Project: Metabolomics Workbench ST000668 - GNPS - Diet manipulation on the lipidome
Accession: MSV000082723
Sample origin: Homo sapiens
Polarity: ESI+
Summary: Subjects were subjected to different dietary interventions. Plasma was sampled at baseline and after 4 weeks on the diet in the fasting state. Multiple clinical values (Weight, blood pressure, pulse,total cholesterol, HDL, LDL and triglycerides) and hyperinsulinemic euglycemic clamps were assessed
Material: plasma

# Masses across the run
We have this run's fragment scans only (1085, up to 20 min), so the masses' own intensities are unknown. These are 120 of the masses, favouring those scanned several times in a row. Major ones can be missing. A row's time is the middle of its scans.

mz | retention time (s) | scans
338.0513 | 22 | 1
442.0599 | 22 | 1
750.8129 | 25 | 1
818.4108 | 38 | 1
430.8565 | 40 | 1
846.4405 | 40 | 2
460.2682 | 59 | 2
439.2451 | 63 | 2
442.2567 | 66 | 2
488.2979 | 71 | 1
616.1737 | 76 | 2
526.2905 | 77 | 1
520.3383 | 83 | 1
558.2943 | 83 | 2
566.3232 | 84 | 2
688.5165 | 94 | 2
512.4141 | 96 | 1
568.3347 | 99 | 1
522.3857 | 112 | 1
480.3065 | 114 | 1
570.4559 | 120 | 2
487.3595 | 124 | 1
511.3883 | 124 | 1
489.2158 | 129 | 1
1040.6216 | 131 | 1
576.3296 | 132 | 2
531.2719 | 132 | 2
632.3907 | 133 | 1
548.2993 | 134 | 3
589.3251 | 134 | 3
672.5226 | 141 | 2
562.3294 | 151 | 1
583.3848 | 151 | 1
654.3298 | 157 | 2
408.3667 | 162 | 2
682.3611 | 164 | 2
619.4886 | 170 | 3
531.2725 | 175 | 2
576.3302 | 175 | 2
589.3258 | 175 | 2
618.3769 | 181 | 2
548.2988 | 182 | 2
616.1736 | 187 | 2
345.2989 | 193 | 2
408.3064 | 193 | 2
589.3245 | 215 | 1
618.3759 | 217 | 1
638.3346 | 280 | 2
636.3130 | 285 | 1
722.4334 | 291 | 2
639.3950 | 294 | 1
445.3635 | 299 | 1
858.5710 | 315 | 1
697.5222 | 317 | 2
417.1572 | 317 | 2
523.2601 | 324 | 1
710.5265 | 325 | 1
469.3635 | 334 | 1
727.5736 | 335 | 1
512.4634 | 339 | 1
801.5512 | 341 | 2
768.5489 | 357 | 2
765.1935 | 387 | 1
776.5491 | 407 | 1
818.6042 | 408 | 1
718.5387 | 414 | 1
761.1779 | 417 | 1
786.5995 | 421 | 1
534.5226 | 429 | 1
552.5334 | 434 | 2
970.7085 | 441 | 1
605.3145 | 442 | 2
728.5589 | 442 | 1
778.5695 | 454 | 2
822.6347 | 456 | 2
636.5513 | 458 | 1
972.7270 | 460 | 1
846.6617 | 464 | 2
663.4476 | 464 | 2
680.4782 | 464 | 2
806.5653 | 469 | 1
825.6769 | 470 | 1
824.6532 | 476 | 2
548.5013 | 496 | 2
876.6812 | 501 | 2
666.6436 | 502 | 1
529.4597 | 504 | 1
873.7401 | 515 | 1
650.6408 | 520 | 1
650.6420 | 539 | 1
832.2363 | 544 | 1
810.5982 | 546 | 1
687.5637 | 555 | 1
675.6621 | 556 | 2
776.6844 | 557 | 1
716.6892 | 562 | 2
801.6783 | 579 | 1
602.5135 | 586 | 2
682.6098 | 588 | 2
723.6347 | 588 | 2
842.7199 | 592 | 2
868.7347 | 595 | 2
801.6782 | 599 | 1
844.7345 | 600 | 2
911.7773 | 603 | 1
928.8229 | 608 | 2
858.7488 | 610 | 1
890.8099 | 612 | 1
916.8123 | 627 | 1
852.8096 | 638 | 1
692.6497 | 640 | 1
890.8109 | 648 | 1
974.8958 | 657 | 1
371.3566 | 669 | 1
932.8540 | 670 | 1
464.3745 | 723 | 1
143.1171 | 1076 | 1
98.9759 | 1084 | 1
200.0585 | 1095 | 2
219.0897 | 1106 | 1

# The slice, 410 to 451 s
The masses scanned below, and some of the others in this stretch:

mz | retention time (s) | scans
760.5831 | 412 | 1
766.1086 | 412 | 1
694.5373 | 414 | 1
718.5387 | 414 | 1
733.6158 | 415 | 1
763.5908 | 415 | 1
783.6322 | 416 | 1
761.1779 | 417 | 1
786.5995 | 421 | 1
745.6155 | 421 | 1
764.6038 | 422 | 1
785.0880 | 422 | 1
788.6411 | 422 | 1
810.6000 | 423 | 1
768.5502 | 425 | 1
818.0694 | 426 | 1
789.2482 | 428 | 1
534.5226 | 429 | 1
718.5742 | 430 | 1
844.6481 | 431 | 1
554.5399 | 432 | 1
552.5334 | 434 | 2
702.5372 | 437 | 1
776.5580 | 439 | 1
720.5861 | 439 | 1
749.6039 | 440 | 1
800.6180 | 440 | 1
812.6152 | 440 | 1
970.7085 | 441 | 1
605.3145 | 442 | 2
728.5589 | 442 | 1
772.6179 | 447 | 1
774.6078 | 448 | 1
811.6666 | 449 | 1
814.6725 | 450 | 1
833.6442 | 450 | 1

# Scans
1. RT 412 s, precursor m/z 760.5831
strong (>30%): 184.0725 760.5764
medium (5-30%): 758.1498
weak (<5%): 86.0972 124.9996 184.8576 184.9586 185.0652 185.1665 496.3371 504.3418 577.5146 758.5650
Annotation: PC 34:1, C42H82NO8P, [M+H]+; phosphatidylcholine by its class-specific fragments.
Peak formulas, by exact mass:
- 760.5764 = C42H83NO8P+ precursor
- 496.3371 = C24H51NO7P+
- 184.0725 = C5H15NO4P+
- 124.9996 = C2H6O4P+

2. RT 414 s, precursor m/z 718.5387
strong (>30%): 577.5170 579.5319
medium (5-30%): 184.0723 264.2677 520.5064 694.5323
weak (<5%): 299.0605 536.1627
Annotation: Ion formula C39H77NO8P+; adduct and structure open.
Peak formulas, by exact mass:
- 579.5319 = C37H71O4+
- 577.5170 = C37H69O4+
- 520.5064 = C34H66NO2+
- 264.2677 = C18H34N+
- 184.0723 = C5H15NO4P+

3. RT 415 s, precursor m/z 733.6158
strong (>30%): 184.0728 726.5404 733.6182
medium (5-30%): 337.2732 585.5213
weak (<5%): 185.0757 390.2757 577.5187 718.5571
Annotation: Level 3: SM 36:0;O2 | C41H85N2O6P | [M+H]+.
Peak formulas, by exact mass:
- 733.6182 = C41H86N2O6P+ precursor
- 184.0728 = C5H15NO4P+

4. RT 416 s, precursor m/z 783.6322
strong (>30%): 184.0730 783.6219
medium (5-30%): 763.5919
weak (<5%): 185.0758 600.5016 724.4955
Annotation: Level 3: SM 40:3;O2 | C45H87N2O6P | [M+H]+.
Peak formulas, by exact mass:
- 184.0730 = C5H15NO4P+

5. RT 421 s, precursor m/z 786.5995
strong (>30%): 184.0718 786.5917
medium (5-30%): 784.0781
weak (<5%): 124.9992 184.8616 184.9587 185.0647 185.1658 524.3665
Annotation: Lipid: PC 36:2 (C44H84NO8P, [M+H]+).
Peak formulas, by exact mass:
- 786.5917 = C44H85NO8P+ precursor
- 184.0718 = C5H15NO4P+
- 124.9992 = C2H6O4P+

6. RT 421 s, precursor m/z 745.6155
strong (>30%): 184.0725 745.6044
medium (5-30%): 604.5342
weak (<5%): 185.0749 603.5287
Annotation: Level 3: SM 37:1;O2 | C42H85N2O6P | [M+H]+.
Peak formulas, by exact mass:
- 184.0725 = C5H15NO4P+

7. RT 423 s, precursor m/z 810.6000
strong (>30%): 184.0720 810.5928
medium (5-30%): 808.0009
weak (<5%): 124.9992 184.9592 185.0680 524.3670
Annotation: [M+H]+ of PC 38:4, C46H84NO8P (rule-based lipid annotation).
Peak formulas, by exact mass:
- 810.5928 = C46H85NO8P+ precursor
- 524.3670 = C26H55NO7P+
- 184.0720 = C5H15NO4P+
- 124.9992 = C2H6O4P+

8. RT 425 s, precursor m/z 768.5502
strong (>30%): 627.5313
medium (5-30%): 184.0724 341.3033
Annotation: Ion formula C43H79NO8P+; adduct and structure open. Class: Glycerophospholipids.
Peak formulas, by exact mass:
- 627.5313 = C41H71O4+
- 341.3033 = C21H41O3+
- 184.0724 = C5H15NO4P+

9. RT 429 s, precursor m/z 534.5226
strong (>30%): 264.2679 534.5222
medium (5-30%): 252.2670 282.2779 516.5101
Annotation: Ion formula C35H68NO2+; adduct and structure open. Class: Sphingolipids.
Peak formulas, by exact mass:
- 534.5222 = C35H68NO2+ precursor
- 516.5101 = C35H66NO+ (H2O lost)
- 282.2779 = C18H36NO+
- 264.2679 = C18H34N+
- 252.2670 = C17H34N+

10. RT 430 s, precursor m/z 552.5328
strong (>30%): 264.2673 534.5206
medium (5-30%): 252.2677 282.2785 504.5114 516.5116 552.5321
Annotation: Cer 18:1;O2/17:0, C35H69NO3, [M+H]+; ceramide by its class-specific fragments.
Peak formulas, by exact mass:
- 552.5321 = C35H70NO3+ precursor
- 534.5206 = C35H68NO2+ (H2O lost)
- 516.5116 = C35H66NO+ (2 H2O lost)
- 504.5114 = C34H66NO+ (CH4O2 lost)
- 282.2785 = C18H36NO+
- 264.2673 = C18H34N+
- 252.2677 = C17H34N+

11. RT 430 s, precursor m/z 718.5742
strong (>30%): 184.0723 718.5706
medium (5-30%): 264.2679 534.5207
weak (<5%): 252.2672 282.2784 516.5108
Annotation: Level 3: PC O-32:1 | C40H80NO7P | [M+H]+. Sum composition; the individual chains are not resolved.
Peak formulas, by exact mass:
- 718.5706 = C40H81NO7P+ precursor
- 534.5207 = C35H68NO2+
- 282.2784 = C18H36NO+
- 264.2679 = C18H34N+
- 252.2672 = C17H34N+
- 184.0723 = C5H15NO4P+

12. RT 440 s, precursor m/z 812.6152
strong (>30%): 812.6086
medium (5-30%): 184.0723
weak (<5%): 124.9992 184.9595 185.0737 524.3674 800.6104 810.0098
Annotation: [M+H]+ of PC 38:3, C46H86NO8P (rule-based lipid annotation).
Peak formulas, by exact mass:
- 812.6086 = C46H87NO8P+ precursor
- 184.0723 = C5H15NO4P+

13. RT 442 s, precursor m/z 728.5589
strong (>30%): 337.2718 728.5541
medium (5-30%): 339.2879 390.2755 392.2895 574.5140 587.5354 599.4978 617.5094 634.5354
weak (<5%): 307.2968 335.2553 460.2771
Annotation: Ion C41H79NO7P+, likely [M+H]+ of C41H78NO7P; structure open.
Peak formulas, by exact mass:
- 728.5541 = C41H79NO7P+ precursor
- 599.4978 = C39H67O4+
- 587.5354 = C39H71O3+
- 392.2895 = C20H43NO4P+
- 339.2879 = C21H39O3+
- 337.2718 = C21H37O3+
- 335.2553 = C21H35O3+

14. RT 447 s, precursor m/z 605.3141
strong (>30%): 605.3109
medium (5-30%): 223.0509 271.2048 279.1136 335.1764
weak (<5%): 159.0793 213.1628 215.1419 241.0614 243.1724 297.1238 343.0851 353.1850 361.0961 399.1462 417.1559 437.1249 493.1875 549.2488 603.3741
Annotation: Bis (2,4-di-tert-butylphenyl) pentaerythritol diphosphite, C33H50O6P2, [M+H]+, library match (level 2). SMILES CC(C)(C)c1ccc(OP2OCC3(CO2)COP(Oc2ccc(C(C)(C)C)cc2C(C)(C)C)OC3)c(C(C)(C)C)c1.
Peak formulas, by exact mass:
- 605.3109 = C33H51O6P2+ precursor
- 335.1764 = C19H28O3P+
- 279.1136 = C15H20O3P+
- 271.2048 = C19H27O+
- 243.1724 = C17H23O+
- 223.0509 = C11H12O3P+
- 215.1419 = C15H19O+
- 213.1628 = C16H21+
- 159.0793 = C11H11O+

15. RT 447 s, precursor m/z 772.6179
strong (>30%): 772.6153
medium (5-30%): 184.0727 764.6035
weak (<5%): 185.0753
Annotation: [M+H]+ of PC O-36:2, C44H86NO7P.
Peak formulas, by exact mass:
- 772.6153 = C44H87NO7P+ precursor
- 184.0727 = C5H15NO4P+

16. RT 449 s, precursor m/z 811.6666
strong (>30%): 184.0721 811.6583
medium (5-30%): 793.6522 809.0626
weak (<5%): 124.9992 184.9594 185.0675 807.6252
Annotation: sphingomyelin; SM 42:3;O2; C47H91N2O6P; [M+H]+.
Peak formulas, by exact mass:
- 811.6583 = C47H92N2O6P+ precursor
- 793.6522 = C47H90N2O5P+ (H2O lost)
- 185.0675 = C4H14N2O4P+
- 184.0721 = C5H15NO4P+
- 124.9992 = C2H6O4P+

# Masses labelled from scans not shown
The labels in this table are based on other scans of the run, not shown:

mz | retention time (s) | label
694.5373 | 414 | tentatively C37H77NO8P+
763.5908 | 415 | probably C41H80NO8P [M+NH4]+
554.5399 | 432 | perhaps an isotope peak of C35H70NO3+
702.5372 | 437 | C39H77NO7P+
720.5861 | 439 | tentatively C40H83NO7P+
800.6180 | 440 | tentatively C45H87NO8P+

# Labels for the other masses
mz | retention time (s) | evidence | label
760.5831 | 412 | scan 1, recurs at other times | PC 34:1, C42H82NO8P [M+H]+ (perhaps background, or a peak's tail)
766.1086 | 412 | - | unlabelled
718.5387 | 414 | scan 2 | C39H77NO8P+
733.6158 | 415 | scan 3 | SM 36:0;O2, C41H85N2O6P [M+H]+
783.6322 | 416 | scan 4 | SM 40:3;O2, C45H87N2O6P [M+H]+
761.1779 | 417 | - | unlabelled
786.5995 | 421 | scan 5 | PC 36:2, C44H84NO8P [M+H]+
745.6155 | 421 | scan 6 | SM 37:1;O2, C42H85N2O6P [M+H]+
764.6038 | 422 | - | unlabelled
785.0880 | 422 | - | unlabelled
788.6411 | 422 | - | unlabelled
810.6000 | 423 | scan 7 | PC 38:4, C46H84NO8P [M+H]+
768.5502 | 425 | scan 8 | C43H79NO8P+
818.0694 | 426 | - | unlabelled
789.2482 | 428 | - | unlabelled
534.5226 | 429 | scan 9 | C35H68NO2+
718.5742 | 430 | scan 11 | PC O-32:1, C40H80NO7P [M+H]+
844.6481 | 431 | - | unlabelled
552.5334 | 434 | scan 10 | Cer 18:1;O2/17:0, C35H69NO3 [M+H]+
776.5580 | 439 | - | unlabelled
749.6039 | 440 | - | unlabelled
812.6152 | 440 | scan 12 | PC 38:3, C46H86NO8P [M+H]+
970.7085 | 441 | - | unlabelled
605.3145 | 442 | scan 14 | putatively Bis (2,4-di-tert-butylphenyl) pentaerythritol diphosphite, C33H50O6P2 [M+H]+, usually a lab contaminant
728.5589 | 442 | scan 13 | probably C41H78NO7P [M+H]+
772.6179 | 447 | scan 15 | PC O-36:2, C44H86NO7P [M+H]+
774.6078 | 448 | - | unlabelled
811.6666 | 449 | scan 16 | SM 42:3;O2, C47H91N2O6P [M+H]+
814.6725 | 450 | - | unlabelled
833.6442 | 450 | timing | probably [M+Na]+ of the molecule that gives 811.6666 (SM 42:3;O2)

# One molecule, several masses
- At 449 s, 2 masses probably come from one molecule, SM 42:3;O2 (C47H91N2O6P): 811.6666 [M+H]+ and 833.6442 [M+Na]+.